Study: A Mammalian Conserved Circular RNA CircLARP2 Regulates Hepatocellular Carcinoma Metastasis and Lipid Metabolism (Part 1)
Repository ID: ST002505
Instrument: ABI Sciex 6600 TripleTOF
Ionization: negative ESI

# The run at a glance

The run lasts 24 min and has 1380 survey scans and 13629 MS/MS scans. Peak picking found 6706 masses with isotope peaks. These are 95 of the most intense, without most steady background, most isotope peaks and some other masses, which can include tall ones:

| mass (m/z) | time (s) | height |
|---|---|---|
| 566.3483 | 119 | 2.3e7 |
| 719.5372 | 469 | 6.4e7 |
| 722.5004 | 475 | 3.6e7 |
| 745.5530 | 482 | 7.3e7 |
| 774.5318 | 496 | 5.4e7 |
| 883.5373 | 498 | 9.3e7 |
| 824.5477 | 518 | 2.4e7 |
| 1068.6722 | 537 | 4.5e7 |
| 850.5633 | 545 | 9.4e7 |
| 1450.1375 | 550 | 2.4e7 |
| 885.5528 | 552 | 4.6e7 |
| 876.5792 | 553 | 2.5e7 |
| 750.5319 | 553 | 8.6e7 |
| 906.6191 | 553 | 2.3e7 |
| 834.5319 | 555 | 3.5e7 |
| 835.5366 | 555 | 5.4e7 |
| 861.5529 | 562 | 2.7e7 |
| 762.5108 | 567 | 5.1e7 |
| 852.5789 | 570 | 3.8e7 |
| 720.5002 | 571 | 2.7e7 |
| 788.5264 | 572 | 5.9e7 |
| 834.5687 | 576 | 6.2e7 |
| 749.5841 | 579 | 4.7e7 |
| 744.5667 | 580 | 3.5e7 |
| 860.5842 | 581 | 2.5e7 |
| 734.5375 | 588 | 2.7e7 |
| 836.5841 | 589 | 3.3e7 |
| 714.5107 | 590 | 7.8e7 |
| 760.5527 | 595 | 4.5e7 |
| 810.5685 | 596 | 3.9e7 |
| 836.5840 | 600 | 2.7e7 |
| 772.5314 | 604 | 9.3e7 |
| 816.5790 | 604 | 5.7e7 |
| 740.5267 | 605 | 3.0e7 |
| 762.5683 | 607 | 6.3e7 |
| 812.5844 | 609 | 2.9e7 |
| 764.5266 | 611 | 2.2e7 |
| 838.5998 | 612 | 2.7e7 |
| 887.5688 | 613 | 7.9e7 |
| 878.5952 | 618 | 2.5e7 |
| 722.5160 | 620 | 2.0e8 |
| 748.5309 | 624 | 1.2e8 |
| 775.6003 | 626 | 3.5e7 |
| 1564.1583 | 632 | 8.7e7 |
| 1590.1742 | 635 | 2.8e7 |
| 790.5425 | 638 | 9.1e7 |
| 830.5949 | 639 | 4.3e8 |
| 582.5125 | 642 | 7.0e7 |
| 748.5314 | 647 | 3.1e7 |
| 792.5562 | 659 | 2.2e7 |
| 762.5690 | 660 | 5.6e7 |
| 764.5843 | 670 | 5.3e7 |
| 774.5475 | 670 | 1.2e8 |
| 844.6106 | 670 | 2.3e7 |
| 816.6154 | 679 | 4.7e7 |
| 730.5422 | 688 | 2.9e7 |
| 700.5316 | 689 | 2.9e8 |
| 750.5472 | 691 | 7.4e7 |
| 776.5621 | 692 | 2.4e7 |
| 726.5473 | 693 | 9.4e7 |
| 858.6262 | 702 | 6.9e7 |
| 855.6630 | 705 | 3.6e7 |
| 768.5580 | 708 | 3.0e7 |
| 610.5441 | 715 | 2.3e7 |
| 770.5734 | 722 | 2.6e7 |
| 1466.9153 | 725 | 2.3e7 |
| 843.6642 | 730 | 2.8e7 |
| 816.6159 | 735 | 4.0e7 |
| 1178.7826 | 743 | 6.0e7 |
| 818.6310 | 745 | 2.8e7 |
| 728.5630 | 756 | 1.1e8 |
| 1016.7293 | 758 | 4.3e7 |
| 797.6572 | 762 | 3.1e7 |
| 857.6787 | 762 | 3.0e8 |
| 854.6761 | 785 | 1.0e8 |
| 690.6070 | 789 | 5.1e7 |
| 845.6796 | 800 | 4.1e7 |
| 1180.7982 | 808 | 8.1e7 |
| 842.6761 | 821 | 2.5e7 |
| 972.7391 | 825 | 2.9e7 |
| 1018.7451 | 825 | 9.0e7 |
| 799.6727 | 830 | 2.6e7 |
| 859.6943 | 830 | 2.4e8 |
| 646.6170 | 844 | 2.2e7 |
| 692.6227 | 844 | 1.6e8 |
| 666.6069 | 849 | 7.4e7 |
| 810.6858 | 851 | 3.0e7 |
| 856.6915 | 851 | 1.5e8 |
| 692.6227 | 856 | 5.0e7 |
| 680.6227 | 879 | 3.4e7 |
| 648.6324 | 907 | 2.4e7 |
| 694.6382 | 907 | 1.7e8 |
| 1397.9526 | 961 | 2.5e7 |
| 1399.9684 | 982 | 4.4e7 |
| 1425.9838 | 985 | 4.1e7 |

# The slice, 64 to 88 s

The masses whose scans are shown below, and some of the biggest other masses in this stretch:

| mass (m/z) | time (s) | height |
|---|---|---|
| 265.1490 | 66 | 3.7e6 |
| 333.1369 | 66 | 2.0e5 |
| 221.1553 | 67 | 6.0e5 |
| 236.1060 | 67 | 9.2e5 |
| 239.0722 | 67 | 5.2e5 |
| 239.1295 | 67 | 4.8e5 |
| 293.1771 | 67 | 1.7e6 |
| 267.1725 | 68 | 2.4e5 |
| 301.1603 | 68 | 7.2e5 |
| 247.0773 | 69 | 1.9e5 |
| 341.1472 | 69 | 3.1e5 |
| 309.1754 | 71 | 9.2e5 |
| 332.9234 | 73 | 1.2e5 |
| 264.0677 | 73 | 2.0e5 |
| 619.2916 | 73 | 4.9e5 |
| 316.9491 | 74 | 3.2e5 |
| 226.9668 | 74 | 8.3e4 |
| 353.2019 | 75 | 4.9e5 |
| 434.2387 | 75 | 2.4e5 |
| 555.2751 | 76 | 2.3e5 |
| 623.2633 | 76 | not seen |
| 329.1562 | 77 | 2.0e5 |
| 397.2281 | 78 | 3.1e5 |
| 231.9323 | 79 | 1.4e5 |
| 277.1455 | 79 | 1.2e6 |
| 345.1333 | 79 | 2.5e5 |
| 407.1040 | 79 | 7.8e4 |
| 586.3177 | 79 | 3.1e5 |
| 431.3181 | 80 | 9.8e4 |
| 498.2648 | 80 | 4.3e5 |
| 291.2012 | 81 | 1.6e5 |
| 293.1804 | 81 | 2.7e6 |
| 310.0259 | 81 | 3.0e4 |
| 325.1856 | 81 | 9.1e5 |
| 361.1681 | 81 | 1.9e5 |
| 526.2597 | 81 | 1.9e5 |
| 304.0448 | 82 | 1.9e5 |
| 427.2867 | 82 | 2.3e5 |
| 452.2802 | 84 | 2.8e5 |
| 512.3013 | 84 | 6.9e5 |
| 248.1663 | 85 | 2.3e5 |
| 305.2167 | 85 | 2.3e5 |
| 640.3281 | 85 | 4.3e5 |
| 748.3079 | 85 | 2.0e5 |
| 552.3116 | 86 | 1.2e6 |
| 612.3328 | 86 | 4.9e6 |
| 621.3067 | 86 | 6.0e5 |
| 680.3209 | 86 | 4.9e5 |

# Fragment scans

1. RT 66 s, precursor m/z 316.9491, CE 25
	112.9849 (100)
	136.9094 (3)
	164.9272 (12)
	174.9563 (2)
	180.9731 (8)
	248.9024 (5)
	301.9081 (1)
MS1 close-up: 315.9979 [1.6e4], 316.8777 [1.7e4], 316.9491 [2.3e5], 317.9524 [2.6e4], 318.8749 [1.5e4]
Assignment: Reads as inorganic or metal-containing ion. Estimated probability 0.80.

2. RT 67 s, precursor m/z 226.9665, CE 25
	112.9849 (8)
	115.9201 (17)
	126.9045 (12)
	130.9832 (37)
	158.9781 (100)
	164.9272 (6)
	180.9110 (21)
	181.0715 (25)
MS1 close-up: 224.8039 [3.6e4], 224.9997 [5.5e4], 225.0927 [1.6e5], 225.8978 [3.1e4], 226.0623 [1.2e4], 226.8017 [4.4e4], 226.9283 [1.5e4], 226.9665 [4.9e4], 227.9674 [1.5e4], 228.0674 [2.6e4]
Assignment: Reads as inorganic or metal-containing ion. Estimated probability 0.80. The spectrum may be mixed.

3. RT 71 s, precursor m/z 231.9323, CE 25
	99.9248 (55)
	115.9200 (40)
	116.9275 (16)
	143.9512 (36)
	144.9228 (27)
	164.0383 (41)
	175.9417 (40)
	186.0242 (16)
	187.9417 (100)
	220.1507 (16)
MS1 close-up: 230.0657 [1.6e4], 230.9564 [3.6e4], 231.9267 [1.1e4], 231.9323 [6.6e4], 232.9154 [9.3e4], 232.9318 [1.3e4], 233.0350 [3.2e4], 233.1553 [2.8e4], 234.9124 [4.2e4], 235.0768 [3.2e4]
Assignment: Reads as inorganic or metal-containing ion. Estimated probability 0.80.

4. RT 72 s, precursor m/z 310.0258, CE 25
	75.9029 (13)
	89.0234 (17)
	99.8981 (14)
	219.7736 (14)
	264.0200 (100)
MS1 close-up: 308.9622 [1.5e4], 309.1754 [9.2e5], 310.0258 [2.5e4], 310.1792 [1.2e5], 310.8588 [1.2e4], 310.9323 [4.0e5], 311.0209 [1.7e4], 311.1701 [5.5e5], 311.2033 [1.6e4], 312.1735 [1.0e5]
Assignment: Precursor loses CH2O2 to 264.0200. Formula: undetermined. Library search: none. The spectrum may be mixed.

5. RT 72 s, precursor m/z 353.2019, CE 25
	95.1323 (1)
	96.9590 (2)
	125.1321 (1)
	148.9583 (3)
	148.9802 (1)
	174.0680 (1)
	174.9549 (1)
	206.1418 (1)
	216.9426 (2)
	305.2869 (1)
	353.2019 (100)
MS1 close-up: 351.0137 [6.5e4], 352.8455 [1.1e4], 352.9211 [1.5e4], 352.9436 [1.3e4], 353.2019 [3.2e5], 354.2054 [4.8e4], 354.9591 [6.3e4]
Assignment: Best ion formula, uncertain: C16H33O6S-. This ion alone may not settle the call.

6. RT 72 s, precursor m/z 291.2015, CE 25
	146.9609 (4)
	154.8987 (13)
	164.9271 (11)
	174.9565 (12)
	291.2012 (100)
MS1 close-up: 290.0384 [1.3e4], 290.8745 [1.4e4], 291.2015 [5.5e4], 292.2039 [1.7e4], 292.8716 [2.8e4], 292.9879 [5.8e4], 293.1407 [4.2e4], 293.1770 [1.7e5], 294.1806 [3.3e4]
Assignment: Reads as inorganic or metal-containing ion. Estimated probability 0.80.

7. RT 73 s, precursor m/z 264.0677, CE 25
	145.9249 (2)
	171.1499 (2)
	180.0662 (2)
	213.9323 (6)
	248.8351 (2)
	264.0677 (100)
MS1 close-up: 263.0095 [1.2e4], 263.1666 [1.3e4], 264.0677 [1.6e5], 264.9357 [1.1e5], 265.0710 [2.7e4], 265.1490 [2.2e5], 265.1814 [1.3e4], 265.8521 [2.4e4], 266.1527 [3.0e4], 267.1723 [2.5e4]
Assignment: Best ion formula, uncertain: C16H10NO3-. A better scan would help confirm this.

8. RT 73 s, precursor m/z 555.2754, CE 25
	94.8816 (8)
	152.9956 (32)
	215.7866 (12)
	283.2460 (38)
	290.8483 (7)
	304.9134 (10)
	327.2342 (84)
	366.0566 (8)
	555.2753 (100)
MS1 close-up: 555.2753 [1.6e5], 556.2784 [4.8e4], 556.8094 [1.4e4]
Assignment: Probably LPG 22:6, C28H45O9P, as [M-H]-. A better scan would help confirm this. Estimated probability 0.76.
Peak formulas, by exact mass:
555.2753: precursor
327.2342: C22H31O2-
152.9956: C3H6O5P-

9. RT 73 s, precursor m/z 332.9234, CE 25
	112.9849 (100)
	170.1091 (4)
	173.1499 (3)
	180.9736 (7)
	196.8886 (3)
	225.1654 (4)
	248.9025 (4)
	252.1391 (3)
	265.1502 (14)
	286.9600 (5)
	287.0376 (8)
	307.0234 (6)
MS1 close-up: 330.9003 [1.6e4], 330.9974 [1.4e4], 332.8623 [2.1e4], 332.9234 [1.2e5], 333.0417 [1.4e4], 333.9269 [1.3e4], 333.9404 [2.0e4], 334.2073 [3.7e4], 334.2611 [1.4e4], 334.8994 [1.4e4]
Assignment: Reads as inorganic or metal-containing ion. A better scan would help confirm this. Estimated probability 0.78.

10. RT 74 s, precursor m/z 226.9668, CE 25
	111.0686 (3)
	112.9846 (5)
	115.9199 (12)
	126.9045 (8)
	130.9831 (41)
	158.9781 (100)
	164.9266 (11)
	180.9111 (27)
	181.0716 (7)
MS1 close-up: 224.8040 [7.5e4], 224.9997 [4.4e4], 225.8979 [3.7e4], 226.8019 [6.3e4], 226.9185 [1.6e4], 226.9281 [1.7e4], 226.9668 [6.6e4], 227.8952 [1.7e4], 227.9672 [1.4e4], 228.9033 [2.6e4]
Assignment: Reads as inorganic or metal-containing ion. Estimated probability 0.80. The spectrum may be mixed.

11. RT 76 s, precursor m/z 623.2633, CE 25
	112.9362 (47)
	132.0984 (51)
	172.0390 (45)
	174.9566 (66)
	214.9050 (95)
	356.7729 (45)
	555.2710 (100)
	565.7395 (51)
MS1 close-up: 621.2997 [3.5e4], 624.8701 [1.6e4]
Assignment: Best ion formula, uncertain: C29H45NaO11P-. This ion alone may not settle the call. Much of the strong signal is not assigned to this ion.

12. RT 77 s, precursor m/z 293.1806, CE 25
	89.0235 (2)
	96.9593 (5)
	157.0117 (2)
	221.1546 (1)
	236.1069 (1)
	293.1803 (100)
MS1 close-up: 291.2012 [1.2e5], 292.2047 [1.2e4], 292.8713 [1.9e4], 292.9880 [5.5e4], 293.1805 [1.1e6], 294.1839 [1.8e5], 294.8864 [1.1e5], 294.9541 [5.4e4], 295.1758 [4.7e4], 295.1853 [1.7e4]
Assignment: Ion formula C14H29O4S-; adduct and structure open. A better scan would help confirm this.

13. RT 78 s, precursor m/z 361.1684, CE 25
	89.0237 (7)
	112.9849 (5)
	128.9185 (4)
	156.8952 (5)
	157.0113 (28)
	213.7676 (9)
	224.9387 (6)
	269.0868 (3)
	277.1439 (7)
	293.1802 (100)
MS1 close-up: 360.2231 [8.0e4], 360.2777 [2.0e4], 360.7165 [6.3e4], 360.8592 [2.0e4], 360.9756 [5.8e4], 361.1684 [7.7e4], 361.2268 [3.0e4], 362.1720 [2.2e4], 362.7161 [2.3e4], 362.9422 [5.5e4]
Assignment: Ion C15H30NaO6S-, likely [M-H+HCOONa]- of C14H30O4S; structure open. This ion alone may not settle the call. Estimated probability 0.76. The spectrum may be mixed.
Peak formulas, by exact mass:
293.1802: C14H29O4S- loss of CHNaO2
89.0237: C3H5O3-

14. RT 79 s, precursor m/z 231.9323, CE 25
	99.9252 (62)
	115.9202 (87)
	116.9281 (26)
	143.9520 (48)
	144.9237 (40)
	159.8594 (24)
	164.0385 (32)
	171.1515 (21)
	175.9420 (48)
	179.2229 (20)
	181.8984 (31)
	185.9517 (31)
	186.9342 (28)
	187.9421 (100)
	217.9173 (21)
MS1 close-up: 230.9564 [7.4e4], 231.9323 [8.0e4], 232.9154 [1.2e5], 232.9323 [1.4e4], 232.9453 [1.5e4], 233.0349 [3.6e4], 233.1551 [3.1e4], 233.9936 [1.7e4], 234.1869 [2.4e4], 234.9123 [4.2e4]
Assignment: Reads as inorganic or metal-containing ion. Estimated probability 0.80.

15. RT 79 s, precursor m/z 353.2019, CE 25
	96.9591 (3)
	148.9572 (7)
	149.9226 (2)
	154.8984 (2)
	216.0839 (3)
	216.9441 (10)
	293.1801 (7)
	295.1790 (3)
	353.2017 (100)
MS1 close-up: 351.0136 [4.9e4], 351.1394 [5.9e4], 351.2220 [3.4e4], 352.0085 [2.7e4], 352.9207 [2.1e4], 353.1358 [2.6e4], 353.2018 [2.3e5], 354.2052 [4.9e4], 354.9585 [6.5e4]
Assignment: Best ion formula, uncertain: C16H33O6S-. This ion alone may not settle the call.

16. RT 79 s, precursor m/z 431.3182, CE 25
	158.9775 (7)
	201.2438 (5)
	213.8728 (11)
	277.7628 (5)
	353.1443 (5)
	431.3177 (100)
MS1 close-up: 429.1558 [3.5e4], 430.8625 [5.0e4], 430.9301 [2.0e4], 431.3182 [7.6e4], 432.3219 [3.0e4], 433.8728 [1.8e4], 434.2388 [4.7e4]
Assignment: Best ion formula, uncertain: C27H43O4-.

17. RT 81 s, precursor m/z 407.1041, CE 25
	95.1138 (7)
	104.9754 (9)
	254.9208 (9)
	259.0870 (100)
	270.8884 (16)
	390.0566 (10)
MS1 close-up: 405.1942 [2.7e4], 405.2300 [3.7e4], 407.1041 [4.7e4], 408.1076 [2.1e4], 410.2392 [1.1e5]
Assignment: Formula: undetermined. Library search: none.

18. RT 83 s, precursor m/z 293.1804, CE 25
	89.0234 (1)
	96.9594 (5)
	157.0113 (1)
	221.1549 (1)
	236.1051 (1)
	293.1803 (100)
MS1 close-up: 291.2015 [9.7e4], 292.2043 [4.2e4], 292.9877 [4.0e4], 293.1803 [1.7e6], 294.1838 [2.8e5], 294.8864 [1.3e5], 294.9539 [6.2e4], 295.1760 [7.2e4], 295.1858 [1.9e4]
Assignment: Ion formula C14H29O4S-; adduct and structure open. A better scan would help confirm this.

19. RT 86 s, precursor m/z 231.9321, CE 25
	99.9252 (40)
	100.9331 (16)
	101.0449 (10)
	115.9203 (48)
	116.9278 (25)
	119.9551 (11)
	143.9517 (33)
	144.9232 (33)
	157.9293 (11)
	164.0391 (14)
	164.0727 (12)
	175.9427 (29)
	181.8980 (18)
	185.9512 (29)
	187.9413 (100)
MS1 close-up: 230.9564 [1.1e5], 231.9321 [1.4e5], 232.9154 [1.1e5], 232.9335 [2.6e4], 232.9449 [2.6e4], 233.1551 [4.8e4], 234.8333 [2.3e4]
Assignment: Reads as inorganic or metal-containing ion. Estimated probability 0.80.

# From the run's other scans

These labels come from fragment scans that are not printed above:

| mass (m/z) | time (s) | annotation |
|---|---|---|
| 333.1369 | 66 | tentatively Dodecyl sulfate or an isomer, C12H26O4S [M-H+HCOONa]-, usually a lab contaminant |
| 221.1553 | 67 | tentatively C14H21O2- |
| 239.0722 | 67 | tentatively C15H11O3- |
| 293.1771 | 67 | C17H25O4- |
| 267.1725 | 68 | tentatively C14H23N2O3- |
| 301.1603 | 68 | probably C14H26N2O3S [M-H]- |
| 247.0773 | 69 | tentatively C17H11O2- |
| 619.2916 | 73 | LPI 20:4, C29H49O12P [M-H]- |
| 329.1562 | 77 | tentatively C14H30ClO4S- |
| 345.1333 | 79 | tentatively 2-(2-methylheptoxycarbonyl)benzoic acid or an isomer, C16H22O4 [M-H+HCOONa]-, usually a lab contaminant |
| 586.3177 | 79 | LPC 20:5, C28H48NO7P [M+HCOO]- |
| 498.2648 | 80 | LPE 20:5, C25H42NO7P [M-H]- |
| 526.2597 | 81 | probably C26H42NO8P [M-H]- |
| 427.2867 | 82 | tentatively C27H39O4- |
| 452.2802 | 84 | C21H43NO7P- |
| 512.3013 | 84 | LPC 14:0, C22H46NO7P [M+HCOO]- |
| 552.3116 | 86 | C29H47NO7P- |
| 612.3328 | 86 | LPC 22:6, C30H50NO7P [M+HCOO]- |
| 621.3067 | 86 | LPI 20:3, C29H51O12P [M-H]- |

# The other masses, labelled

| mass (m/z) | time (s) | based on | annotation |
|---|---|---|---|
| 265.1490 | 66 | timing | probably [M-H]- of the molecule that gives 333.1369 (tentatively Dodecyl sulfate or an isomer), usually a lab contaminant |
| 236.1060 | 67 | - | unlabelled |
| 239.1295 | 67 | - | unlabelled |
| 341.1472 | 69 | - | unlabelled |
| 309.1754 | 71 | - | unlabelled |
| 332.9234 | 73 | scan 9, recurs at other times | probably an inorganic or metal-containing ion (perhaps background, or a peak's tail) |
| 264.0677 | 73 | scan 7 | tentatively C16H10NO3- |
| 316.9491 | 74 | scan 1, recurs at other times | probably an inorganic or metal-containing ion (perhaps background, or a peak's tail) |
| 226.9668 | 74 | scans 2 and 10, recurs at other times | probably an inorganic or metal-containing ion (perhaps background, or a peak's tail) |
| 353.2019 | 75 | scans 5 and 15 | tentatively C16H33O6S- |
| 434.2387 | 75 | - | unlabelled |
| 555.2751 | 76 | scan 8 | likely LPG 22:6, C28H45O9P [M-H]- |
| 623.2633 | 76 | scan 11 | tentatively C29H45NaO11P- (the spectrum may be mixed) (not in the survey scan, so doubtful) |
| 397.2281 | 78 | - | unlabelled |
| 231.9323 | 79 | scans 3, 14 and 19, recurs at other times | probably an inorganic or metal-containing ion (perhaps background, or a peak's tail) |
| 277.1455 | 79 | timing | probably [M-H]- of the molecule that gives 345.1333 (tentatively 2-(2-methylheptoxycarbonyl)benzoic acid or an isomer), usually a lab contaminant |
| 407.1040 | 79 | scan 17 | unlabelled |
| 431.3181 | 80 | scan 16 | tentatively C27H43O4- |
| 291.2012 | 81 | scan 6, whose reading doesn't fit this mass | unlabelled |
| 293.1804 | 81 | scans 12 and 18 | probably C14H29O4S- |
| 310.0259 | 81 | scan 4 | unlabelled |
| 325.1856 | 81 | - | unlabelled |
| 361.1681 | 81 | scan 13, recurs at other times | probably C14H30O4S [M-H+HCOONa]- (the spectrum may be mixed) (perhaps background, or a peak's tail) |
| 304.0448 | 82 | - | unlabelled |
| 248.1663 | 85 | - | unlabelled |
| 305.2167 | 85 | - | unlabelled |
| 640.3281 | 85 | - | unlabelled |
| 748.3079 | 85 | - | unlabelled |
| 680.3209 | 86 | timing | probably [M+HCOO+HCOONa]- of the molecule that gives 612.3328 (LPC 22:6) |

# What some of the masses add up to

- At 66 s, 2 masses probably come from one molecule, tentatively Dodecyl sulfate or an isomer (C12H26O4S), usually a lab contaminant: 333.1369 [M-H+HCOONa]- and 265.1490 [M-H]-.
- At 79 s, 2 masses probably come from one molecule, tentatively 2-(2-methylheptoxycarbonyl)benzoic acid or an isomer (C16H22O4), usually a lab contaminant: 345.1333 [M-H+HCOONa]- and 277.1455 [M-H]-.
- At 86 s, 2 masses probably come from one molecule, LPC 22:6 (C30H50NO7P): 612.3328 [M+HCOO]- and 680.3209 [M+HCOO+HCOONa]-.